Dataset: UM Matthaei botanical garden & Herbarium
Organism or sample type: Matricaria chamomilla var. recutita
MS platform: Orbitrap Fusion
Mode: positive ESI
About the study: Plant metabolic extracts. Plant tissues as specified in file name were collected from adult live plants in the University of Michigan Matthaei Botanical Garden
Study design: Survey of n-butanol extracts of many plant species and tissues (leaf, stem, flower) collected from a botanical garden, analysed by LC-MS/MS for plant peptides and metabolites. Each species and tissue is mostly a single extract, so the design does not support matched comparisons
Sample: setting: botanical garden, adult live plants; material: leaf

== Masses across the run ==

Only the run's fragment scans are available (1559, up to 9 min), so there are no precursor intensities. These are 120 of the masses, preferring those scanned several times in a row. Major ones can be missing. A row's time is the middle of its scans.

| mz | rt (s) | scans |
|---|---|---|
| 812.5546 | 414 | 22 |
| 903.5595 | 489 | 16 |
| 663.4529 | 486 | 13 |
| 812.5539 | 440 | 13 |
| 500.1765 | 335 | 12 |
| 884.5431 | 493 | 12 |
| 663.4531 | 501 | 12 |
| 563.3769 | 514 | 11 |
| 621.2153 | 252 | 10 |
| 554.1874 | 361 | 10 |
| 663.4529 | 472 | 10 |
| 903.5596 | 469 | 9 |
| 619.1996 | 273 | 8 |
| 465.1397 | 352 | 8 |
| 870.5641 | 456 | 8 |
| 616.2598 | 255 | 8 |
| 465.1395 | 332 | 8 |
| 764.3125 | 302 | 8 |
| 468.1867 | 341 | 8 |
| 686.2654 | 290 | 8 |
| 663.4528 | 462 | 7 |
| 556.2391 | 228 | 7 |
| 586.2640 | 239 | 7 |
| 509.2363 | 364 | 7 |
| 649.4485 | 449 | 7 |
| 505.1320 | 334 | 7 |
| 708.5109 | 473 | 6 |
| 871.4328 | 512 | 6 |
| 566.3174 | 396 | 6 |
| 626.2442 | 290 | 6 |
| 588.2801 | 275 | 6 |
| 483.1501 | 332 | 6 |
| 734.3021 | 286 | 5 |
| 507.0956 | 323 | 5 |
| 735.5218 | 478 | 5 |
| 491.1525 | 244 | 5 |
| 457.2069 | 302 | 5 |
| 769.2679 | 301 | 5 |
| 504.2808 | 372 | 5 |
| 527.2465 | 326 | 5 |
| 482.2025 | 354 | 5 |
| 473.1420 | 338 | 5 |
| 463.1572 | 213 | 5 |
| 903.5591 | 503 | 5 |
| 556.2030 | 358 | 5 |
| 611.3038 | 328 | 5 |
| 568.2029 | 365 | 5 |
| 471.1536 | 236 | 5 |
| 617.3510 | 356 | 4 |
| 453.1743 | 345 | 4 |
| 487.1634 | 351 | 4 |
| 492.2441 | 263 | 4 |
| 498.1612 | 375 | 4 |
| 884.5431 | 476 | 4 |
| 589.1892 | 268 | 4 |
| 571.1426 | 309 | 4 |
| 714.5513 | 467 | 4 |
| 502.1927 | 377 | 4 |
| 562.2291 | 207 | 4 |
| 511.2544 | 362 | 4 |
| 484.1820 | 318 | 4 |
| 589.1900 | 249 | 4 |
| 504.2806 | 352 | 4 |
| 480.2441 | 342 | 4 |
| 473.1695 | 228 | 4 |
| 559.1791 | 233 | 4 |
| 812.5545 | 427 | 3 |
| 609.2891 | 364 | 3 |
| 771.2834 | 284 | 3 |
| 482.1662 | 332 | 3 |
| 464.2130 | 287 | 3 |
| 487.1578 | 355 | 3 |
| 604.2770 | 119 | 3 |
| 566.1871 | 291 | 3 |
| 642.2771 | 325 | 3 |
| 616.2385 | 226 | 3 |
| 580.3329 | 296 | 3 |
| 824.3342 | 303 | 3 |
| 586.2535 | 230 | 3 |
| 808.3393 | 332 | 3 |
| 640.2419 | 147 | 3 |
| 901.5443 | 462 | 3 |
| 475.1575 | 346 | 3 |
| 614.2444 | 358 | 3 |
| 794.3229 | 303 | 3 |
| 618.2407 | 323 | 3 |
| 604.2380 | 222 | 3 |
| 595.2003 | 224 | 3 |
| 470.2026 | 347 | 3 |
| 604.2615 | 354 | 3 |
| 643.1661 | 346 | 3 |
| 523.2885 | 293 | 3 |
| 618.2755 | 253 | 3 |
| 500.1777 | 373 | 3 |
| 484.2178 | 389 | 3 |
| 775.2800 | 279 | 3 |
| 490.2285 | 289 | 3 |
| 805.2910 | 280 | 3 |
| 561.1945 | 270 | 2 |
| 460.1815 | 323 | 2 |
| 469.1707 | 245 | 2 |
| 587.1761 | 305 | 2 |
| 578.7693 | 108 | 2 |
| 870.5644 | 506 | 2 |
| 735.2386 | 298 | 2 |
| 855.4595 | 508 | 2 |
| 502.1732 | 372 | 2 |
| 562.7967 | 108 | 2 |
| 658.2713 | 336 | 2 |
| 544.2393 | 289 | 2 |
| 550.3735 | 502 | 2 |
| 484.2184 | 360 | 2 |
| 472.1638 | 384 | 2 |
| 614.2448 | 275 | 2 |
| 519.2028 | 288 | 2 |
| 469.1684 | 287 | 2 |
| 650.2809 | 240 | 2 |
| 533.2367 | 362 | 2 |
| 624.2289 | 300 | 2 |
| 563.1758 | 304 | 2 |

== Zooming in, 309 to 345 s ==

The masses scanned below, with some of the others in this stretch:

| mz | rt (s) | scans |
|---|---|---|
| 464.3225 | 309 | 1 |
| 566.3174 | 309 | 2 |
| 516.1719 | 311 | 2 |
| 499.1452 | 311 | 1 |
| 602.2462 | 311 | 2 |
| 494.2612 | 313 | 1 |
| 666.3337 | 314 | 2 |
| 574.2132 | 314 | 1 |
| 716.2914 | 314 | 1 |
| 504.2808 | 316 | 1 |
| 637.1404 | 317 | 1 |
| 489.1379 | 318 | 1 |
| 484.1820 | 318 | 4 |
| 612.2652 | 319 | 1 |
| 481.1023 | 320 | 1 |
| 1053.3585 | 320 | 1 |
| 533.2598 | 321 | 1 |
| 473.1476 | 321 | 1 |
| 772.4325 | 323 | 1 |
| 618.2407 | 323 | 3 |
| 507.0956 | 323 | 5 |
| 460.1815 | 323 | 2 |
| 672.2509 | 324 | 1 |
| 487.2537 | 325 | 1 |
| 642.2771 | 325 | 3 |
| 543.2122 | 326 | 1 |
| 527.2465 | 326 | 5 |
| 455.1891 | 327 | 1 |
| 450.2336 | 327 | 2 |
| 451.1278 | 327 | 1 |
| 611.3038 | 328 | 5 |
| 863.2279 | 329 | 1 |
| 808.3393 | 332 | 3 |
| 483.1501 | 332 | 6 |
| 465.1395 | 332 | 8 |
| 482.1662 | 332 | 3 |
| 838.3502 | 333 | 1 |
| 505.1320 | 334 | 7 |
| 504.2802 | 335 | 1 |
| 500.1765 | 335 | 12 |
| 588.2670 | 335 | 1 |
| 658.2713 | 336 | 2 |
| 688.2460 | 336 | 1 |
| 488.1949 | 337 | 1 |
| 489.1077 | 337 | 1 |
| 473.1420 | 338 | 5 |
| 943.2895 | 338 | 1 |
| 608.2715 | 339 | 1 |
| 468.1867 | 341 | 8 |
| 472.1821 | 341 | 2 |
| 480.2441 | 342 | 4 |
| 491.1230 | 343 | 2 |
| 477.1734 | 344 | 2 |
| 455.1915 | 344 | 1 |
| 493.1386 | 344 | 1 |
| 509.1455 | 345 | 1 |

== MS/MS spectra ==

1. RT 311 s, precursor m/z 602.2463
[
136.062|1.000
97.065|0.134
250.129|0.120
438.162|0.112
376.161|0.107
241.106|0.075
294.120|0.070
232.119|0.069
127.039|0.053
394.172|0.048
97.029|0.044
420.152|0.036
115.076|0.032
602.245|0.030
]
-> Best ion formula, uncertain: C27H40NO14+. This scan alone may not settle the call.

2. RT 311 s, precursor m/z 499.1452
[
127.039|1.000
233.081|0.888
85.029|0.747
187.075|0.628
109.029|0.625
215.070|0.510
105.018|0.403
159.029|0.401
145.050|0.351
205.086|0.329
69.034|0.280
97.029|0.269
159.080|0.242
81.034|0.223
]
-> Best ion formula, uncertain: C22H27O13+.
Peak assignments:
- m/z 69.034 C4H5O+
- m/z 81.034 C5H5O+
- m/z 85.029 C4H5O2+
- m/z 97.029 C5H5O2+
- m/z 105.018 C3H5O4+
- m/z 109.029 C6H5O2+
- m/z 127.039 C6H7O3+
- m/z 145.050 C6H9O4+
- m/z 159.029 C6H7O5+
- m/z 159.080 C11H11O+
- m/z 187.075 C12H11O2+
- m/z 205.086 C12H13O3+
- m/z 215.070 C13H11O3+
- m/z 233.081 C13H13O4+

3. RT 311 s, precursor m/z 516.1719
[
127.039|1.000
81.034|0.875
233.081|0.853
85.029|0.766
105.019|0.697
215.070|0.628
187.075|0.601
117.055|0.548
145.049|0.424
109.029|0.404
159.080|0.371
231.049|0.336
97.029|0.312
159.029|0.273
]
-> C22H30NO13+; most likely C22H26O13 as [M+NH4]+. No structure assigned.
Peak assignments:
- m/z 81.034 C5H5O+
- m/z 85.029 C4H5O2+
- m/z 97.029 C5H5O2+
- m/z 105.019 C3H5O4+
- m/z 109.029 C6H5O2+
- m/z 117.055 C5H9O3+
- m/z 127.039 C6H7O3+
- m/z 145.049 C6H9O4+
- m/z 159.029 C6H7O5+
- m/z 159.080 C11H11O+
- m/z 187.075 C12H11O2+
- m/z 215.070 C13H11O3+
- m/z 231.049 C9H11O7+
- m/z 233.081 C13H13O4+

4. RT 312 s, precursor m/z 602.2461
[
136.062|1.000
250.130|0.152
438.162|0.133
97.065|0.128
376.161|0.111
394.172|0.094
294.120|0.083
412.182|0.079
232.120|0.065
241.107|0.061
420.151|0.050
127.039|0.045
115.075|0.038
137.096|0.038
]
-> Best ion formula, uncertain: C27H40NO14+. This scan alone may not settle the call.

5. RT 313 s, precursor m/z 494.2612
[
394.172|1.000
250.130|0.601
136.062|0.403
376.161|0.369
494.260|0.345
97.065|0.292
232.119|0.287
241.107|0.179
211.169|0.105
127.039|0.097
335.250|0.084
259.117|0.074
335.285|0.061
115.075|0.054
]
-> Best ion formula, uncertain: C22H40NO11+. This scan alone may not settle the call.
Peak assignments:
- m/z 97.065 C6H9O+
- m/z 115.075 C6H11O2+
- m/z 127.039 C6H7O3+
- m/z 211.169 C13H23O2+
- m/z 232.119 C10H18NO5+
- m/z 241.107 C12H17O5+
- m/z 250.130 C10H20NO6+
- m/z 259.117 C12H19O6+
- m/z 376.161 C16H26NO9+
- m/z 394.172 C16H28NO10+
- m/z 494.260 precursor

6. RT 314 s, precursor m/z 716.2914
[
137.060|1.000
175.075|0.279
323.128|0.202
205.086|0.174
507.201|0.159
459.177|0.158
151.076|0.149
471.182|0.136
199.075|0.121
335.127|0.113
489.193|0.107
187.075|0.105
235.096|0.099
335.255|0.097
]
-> C36H46NO14+; most likely C36H42O14 as [M+NH4]+. No structure assigned.
Peak assignments:
- m/z 137.060 C8H9O2+
- m/z 151.076 C9H11O2+
- m/z 175.075 C11H11O2+
- m/z 187.075 C12H11O2+
- m/z 199.075 C13H11O2+
- m/z 205.086 C12H13O3+
- m/z 235.096 C13H15O4+
- m/z 323.128 C20H19O4+
- m/z 335.127 C21H19O4+
- m/z 489.193 C29H29O7+
- m/z 507.201 C29H31O8+

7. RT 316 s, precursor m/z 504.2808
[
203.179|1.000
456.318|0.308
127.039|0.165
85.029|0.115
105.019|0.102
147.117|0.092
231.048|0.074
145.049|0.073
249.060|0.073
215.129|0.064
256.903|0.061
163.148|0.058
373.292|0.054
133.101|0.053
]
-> Best ion formula, uncertain: C24H42NO10+.
Peak assignments:
- m/z 85.029 C4H5O2+
- m/z 105.019 C3H5O4+
- m/z 127.039 C6H7O3+
- m/z 133.101 C10H13+
- m/z 145.049 C6H9O4+
- m/z 147.117 C11H15+
- m/z 163.148 C12H19+
- m/z 203.179 C15H23+
- m/z 249.060 C9H13O8+

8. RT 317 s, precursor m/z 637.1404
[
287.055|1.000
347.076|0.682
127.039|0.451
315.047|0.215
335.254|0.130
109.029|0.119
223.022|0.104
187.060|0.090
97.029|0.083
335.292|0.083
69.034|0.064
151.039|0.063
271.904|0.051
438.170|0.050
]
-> Best ion formula, uncertain: C28H29O17+.
Peak assignments:
- m/z 69.034 C4H5O+
- m/z 97.029 C5H5O2+
- m/z 109.029 C6H5O2+
- m/z 127.039 C6H7O3+
- m/z 151.039 C8H7O3+
- m/z 187.060 C8H11O5+
- m/z 287.055 C15H11O6+
- m/z 347.076 C17H15O8+

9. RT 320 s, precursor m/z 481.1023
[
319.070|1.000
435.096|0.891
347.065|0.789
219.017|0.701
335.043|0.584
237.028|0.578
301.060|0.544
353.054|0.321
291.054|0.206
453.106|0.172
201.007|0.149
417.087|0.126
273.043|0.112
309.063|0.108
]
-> Losses from the precursor: CH2O2 to 435.096, CH2O2 + H2O to 417.087, C6H10O4 to 335.043. Formula candidates: C19H21N4O9S+ 0.09.

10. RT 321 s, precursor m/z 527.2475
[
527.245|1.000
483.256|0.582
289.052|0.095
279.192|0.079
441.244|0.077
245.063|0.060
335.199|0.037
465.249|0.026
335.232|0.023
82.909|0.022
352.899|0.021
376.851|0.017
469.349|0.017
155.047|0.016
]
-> C24H40NaO11+; most likely C24H40O11 as [M+Na]+. No structure assigned.
Peak assignments:
- m/z 245.063 C8H14NaO7+
- m/z 279.192 C15H28NaO3+
- m/z 289.052 C9H14NaO9+
- m/z 441.244 C21H38NaO8+ (C3H2O3 lost)
- m/z 483.256 C23H40NaO9+ (CO2 lost)
- m/z 527.245 precursor

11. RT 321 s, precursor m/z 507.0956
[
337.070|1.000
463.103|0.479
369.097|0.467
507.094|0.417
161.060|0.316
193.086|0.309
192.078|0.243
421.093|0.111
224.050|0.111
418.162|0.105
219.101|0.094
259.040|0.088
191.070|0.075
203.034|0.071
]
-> C23H23O11S+; most likely C23H22O11S as [M+H]+. No structure assigned.
Peak assignments:
- m/z 161.060 C10H9O2+
- m/z 191.070 C11H11O3+
- m/z 192.078 C11H12O3+•
- m/z 193.086 C11H13O3+
- m/z 203.034 C11H7O4+
- m/z 219.101 C13H15O3+
- m/z 224.050 C11H12O3S+•
- m/z 337.070 C19H13O6+
- m/z 369.097 C20H17O7+
- m/z 421.093 C23H17O8+
- m/z 507.094 precursor

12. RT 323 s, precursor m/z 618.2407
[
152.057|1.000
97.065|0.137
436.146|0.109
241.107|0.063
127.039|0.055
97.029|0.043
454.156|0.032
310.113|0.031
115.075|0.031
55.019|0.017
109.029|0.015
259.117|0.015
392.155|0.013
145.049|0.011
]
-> Fragments with one fitting formula: 97.065 C6H9O+. Formula candidates: C28H44NO10S2+ 0.09.

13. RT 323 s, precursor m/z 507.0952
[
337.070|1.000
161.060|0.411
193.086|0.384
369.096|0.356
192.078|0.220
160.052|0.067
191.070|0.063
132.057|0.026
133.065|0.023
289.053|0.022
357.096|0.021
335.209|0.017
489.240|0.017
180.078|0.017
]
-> C23H23O11S+; most likely C23H22O11S as [M+H]+. No structure assigned.
Peak assignments:
- m/z 161.060 C10H9O2+
- m/z 191.070 C11H11O3+
- m/z 192.078 C11H12O3+•
- m/z 193.086 C11H13O3+
- m/z 337.070 C19H13O6+
- m/z 369.096 C20H17O7+

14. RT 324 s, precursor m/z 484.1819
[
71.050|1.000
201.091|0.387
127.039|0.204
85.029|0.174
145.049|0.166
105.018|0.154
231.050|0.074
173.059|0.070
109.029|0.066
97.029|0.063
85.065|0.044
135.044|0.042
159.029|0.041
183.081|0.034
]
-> C22H30NO11+; most likely C22H26O11 as [M+NH4]+. No structure assigned.
Peak assignments:
- m/z 71.050 C4H7O+
- m/z 85.029 C4H5O2+
- m/z 85.065 C5H9O+
- m/z 97.029 C5H5O2+
- m/z 105.018 C3H5O4+
- m/z 109.029 C6H5O2+
- m/z 127.039 C6H7O3+
- m/z 135.044 C8H7O2+
- m/z 145.049 C6H9O4+
- m/z 159.029 C6H7O5+
- m/z 173.059 C11H9O2+
- m/z 201.091 C13H13O2+
- m/z 231.050 C9H11O7+

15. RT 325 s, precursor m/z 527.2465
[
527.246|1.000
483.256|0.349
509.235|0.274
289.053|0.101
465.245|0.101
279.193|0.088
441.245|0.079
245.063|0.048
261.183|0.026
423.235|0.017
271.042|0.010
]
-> C24H40NaO11+; most likely C24H40O11 as [M+Na]+. No structure assigned.
Peak assignments:
- m/z 245.063 C8H14NaO7+
- m/z 261.183 C15H26NaO2+
- m/z 279.193 C15H28NaO3+
- m/z 289.053 C9H14NaO9+
- m/z 423.235 C21H36NaO7+
- m/z 441.245 C21H38NaO8+ (C3H2O3 lost)
- m/z 465.245 C23H38NaO8+ (CH2O3 lost)
- m/z 483.256 C23H40NaO9+ (CO2 lost)
- m/z 509.235 C24H38NaO10+ (H2O lost)
- m/z 527.246 precursor

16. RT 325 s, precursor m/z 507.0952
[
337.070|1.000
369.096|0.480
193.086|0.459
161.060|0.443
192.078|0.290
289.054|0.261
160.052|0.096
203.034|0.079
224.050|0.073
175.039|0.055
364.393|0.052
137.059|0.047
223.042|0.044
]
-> C23H23O11S+; most likely C23H22O11S as [M+H]+. No structure assigned.
Peak assignments:
- m/z 137.059 C8H9O2+
- m/z 161.060 C10H9O2+
- m/z 175.039 C10H7O3+
- m/z 192.078 C11H12O3+•
- m/z 193.086 C11H13O3+
- m/z 203.034 C11H7O4+
- m/z 223.042 C11H11O3S+
- m/z 337.070 C19H13O6+
- m/z 369.096 C20H17O7+

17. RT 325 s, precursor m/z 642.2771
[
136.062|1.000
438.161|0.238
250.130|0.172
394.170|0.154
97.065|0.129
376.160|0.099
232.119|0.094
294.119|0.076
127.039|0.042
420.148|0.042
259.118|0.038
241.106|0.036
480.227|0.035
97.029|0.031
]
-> Best ion formula, uncertain: C30H44NO14+. This scan alone may not settle the call.

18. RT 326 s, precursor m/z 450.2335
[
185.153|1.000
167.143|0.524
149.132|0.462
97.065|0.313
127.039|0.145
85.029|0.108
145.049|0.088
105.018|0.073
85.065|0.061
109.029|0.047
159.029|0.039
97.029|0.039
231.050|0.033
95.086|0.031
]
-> C20H36NO10+; most likely C20H32O10 as [M+NH4]+. No structure assigned.
Peak assignments:
- m/z 85.029 C4H5O2+
- m/z 85.065 C5H9O+
- m/z 97.065 C6H9O+
- m/z 105.018 C3H5O4+
- m/z 109.029 C6H5O2+
- m/z 127.039 C6H7O3+
- m/z 145.049 C6H9O4+
- m/z 149.132 C11H17+
- m/z 167.143 C11H19O+
- m/z 185.153 C11H21O2+

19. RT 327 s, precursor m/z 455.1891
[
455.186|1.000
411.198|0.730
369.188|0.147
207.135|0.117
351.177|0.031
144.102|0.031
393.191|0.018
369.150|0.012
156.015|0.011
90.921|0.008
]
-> Comes out with scan 18, and the two masses fit one molecule, C20H32O10, as [M+NH4]+ there and [M+Na]+ here. Without that clue: Losses from the precursor: CO2 to 411.198, C3H2O3 to 369.188.

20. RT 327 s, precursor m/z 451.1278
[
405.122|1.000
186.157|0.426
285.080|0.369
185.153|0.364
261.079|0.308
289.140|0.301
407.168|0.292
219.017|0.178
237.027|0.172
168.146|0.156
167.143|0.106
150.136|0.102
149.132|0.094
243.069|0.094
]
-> Losses from the precursor: CH2O2 to 405.122. Fragments with one fitting formula: 149.132 C11H17+.

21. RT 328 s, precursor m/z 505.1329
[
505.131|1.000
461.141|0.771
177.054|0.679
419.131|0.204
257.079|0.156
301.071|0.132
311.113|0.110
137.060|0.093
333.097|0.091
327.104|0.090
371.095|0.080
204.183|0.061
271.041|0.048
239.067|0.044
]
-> C22H26NaO12+; most likely C22H26O12 as [M+Na]+. No structure assigned. This scan alone may not settle the call.
Peak assignments:
- m/z 137.060 C8H9O2+
- m/z 177.054 C10H9O3+
- m/z 239.067 C13H12NaO3+
- m/z 257.079 C13H14NaO4+
- m/z 271.041 C9H12NaO8+
- m/z 301.071 C16H13O6+
- m/z 311.113 C15H19O7+
- m/z 327.104 C13H20NaO8+
- m/z 333.097 C17H17O7+
- m/z 371.095 C14H20NaO10+
- m/z 419.131 C19H24NaO9+ (C3H2O3 lost)
- m/z 461.141 C21H26NaO10+ (CO2 lost)
- m/z 505.131 precursor

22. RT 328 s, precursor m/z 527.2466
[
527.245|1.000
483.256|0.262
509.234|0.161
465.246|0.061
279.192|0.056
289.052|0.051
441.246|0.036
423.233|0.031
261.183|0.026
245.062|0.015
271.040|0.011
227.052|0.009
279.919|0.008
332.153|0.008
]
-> C24H40NaO11+; most likely C24H40O11 as [M+Na]+. No structure assigned.
Peak assignments:
- m/z 245.062 C8H14NaO7+
- m/z 261.183 C15H26NaO2+
- m/z 279.192 C15H28NaO3+
- m/z 289.052 C9H14NaO9+
- m/z 441.246 C21H38NaO8+ (C3H2O3 lost)
- m/z 465.246 C23H38NaO8+ (CH2O3 lost)
- m/z 483.256 C23H40NaO9+ (CO2 lost)
- m/z 509.234 C24H38NaO10+ (H2O lost)
- m/z 527.245 precursor

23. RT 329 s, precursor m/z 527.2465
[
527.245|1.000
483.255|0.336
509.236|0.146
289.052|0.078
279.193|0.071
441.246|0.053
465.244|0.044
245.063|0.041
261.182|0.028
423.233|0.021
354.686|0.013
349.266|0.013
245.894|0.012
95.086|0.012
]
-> C24H40NaO11+; most likely C24H40O11 as [M+Na]+. No structure assigned.
Peak assignments:
- m/z 245.063 C8H14NaO7+
- m/z 261.182 C15H26NaO2+
- m/z 279.193 C15H28NaO3+
- m/z 289.052 C9H14NaO9+
- m/z 441.246 C21H38NaO8+ (C3H2O3 lost)
- m/z 465.244 C23H38NaO8+ (CH2O3 lost)
- m/z 483.255 C23H40NaO9+ (CO2 lost)
- m/z 509.236 C24H38NaO10+ (H2O lost)
- m/z 527.245 precursor

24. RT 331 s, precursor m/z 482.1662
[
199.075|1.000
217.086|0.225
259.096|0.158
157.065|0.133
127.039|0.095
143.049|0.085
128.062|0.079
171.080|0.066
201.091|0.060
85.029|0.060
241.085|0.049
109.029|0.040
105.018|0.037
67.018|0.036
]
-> C22H28NO11+; most likely C22H24O11 as [M+NH4]+. No structure assigned.
Peak assignments:
- m/z 85.029 C4H5O2+
- m/z 109.029 C6H5O2+
- m/z 127.039 C6H7O3+
- m/z 143.049 C10H7O+
- m/z 157.065 C11H9O+
- m/z 171.080 C12H11O+
- m/z 199.075 C13H11O2+
- m/z 201.091 C13H13O2+
- m/z 217.086 C13H13O3+
- m/z 241.085 C15H13O3+
- m/z 259.096 C15H15O4+

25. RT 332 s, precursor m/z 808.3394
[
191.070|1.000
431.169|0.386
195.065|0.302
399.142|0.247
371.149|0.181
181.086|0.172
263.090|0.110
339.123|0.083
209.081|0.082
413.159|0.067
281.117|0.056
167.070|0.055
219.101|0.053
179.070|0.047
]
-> C39H54NO17+; most likely C39H50O17 as [M+NH4]+. No structure assigned. Likely class: Lignan glycosides.
Peak assignments:
- m/z 167.070 C9H11O3+
- m/z 179.070 C10H11O3+
- m/z 181.086 C10H13O3+
- m/z 191.070 C11H11O3+
- m/z 195.065 C10H11O4+
- m/z 209.081 C11H13O4+
- m/z 219.101 C13H15O3+
- m/z 263.090 C14H15O5+
- m/z 281.117 C18H17O3+
- m/z 339.123 C20H19O5+
- m/z 371.149 C21H23O6+
- m/z 399.142 C22H23O7+
- m/z 413.159 C23H25O7+
- m/z 431.169 C23H27O8+

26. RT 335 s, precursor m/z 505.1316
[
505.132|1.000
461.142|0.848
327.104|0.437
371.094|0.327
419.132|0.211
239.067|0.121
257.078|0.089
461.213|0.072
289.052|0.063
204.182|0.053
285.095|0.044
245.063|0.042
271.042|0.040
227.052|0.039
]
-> C22H26NaO12+; most likely C22H26O12 as [M+Na]+. No structure assigned.
Peak assignments:
- m/z 227.052 C8H12NaO6+
- m/z 239.067 C13H12NaO3+
- m/z 245.063 C8H14NaO7+
- m/z 257.078 C13H14NaO4+
- m/z 271.042 C9H12NaO8+
- m/z 285.095 C11H18NaO7+
- m/z 289.052 C9H14NaO9+
- m/z 327.104 C13H20NaO8+
- m/z 371.094 C14H20NaO10+
- m/z 419.132 C19H24NaO9+ (C3H2O3 lost)
- m/z 461.142 C21H26NaO10+ (CO2 lost)
- m/z 505.132 precursor

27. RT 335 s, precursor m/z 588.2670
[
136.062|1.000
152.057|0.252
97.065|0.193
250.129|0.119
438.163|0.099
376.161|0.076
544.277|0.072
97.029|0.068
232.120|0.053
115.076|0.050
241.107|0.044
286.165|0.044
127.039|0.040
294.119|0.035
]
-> Best ion formula, uncertain: C28H38N5O9+.
Peak assignments:
- m/z 97.029 C5H5O2+
- m/z 97.065 C6H9O+
- m/z 115.076 C6H11O2+
- m/z 136.062 C5H6N5+
- m/z 152.057 C5H6N5O+
- m/z 232.120 C11H14N5O+
- m/z 241.107 C12H17O5+
- m/z 438.163 C18H24N5O8+
- m/z 544.277 C27H38N5O7+ (CO2 lost)

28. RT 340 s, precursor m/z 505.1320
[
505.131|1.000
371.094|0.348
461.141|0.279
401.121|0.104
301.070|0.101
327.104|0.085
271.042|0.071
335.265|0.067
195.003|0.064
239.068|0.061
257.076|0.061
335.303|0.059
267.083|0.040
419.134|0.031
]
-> C22H26NaO12+; most likely C22H26O12 as [M+Na]+. No structure assigned.
Peak assignments:
- m/z 239.068 C13H12NaO3+
- m/z 271.042 C9H12NaO8+
- m/z 301.070 C16H13O6+
- m/z 327.104 C13H20NaO8+
- m/z 371.094 C14H20NaO10+
- m/z 401.121 C19H22NaO8+
- m/z 461.141 C21H26NaO10+ (CO2 lost)
- m/z 505.131 precursor

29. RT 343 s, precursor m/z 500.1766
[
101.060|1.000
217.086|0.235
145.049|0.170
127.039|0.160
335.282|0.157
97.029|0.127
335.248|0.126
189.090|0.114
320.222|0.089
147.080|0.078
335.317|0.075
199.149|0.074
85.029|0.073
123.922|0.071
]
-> This mass peaks at the same time as that of scan 21, and together they fit one molecule, C22H26O12, as [M+Na]+ there and [M+NH4]+ here. So this ion is probably C22H30NO12+.
Peak assignments:
- m/z 85.029 C4H5O2+
- m/z 97.029 C5H5O2+
- m/z 101.060 C5H9O2+
- m/z 127.039 C6H7O3+
- m/z 145.049 C6H9O4+
- m/z 147.080 C10H11O+
- m/z 189.090 C12H13O2+
- m/z 199.149 C15H19+
- m/z 217.086 C13H13O3+
Ranked candidates for C22H26O12 [M+NH4]+:
- CC(=O)OCC1OC(OC(C)=O)C(OC(C)=O)C(OC(=O)COc2ccccc2)C1OC(C)=O: 20%
- something else: 80%

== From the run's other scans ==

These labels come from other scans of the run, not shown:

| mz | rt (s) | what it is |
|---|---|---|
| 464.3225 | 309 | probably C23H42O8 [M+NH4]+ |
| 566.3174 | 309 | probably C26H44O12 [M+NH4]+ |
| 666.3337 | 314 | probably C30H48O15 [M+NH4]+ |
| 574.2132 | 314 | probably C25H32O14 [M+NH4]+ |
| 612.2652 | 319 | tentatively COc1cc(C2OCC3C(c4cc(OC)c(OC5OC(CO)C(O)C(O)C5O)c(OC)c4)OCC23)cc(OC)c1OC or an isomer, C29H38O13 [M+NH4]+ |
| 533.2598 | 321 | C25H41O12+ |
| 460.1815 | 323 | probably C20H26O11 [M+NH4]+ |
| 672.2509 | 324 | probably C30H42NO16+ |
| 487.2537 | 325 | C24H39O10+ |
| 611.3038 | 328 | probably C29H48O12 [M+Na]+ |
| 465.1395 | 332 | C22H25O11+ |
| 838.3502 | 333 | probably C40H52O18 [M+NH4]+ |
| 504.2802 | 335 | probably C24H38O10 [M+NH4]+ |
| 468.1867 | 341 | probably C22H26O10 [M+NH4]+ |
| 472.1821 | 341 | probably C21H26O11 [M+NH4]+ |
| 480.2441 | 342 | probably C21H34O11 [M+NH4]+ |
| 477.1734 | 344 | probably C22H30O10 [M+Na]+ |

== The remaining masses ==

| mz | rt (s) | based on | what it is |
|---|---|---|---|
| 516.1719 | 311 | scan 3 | probably C22H26O13 [M+NH4]+ |
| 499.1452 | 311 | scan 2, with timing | probably [M+H]+ of the molecule that gives 516.1719 (C22H26O13) |
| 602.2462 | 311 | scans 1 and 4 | tentatively C27H40NO14+ |
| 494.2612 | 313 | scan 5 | tentatively C22H40NO11+ |
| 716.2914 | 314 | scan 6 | probably C36H42O14 [M+NH4]+ |
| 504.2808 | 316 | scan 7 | tentatively C24H42NO10+ |
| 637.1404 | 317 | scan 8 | tentatively C28H29O17+ |
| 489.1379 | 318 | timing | probably [M+Na]+ of the molecule that gives 484.1820 (C22H26O11) |
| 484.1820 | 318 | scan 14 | probably C22H26O11 [M+NH4]+ |
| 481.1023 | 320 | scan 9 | no label |
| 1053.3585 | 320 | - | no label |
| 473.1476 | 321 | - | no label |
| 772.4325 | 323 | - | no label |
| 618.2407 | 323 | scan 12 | no label |
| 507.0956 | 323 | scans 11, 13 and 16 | probably C23H22O11S [M+H]+ |
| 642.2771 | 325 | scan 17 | tentatively C30H44NO14+ |
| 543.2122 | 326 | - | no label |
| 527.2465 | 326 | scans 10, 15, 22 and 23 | probably C24H40O11 [M+Na]+ |
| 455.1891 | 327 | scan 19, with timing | probably [M+Na]+ of the molecule that gives 450.2336 (C20H32O10) |
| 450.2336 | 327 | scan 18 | probably C20H32O10 [M+NH4]+ |
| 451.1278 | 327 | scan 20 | no label |
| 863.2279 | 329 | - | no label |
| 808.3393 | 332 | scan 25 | probably C39H50O17 [M+NH4]+ |
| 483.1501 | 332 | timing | probably [M+H]+ of the molecule that gives 505.1320 (C22H26O12) |
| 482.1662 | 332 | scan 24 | probably C22H24O11 [M+NH4]+ |
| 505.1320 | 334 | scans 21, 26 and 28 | probably C22H26O12 [M+Na]+ |
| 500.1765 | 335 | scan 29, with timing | probably [M+NH4]+ of the molecule that gives 505.1320 (C22H26O12) |
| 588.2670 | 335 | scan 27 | tentatively C28H38N5O9+ |
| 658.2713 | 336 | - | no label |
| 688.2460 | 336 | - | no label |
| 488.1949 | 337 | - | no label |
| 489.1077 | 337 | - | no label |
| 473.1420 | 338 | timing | probably [M+Na]+ of the molecule that gives 468.1867 (C22H26O10) |
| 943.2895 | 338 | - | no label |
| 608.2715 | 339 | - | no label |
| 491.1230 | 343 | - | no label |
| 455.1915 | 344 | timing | probably [M+H]+ of the molecule that gives 477.1734 (C22H30O10) |
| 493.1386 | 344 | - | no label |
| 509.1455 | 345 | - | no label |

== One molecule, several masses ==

- At 311 s, 2 masses probably come from one molecule, C22H26O13: 516.1719 [M+NH4]+ and 499.1452 [M+H]+.
- At 318 s, 2 masses probably come from one molecule, C22H26O11: 484.1820 [M+NH4]+ and 489.1379 [M+Na]+.
- At 327 s, 2 masses probably come from one molecule, C20H32O10: 450.2336 [M+NH4]+ and 455.1891 [M+Na]+.
- At 334 s, 3 masses probably come from one molecule, C22H26O12: 505.1320 [M+Na]+, 483.1501 [M+H]+ and 500.1765 [M+NH4]+.
- At 341 s, 2 masses probably come from one molecule, C22H26O10: 468.1867 [M+NH4]+ and 473.1420 [M+Na]+.
- At 344 s, 2 masses probably come from one molecule, C22H30O10: 477.1734 [M+Na]+ and 455.1915 [M+H]+.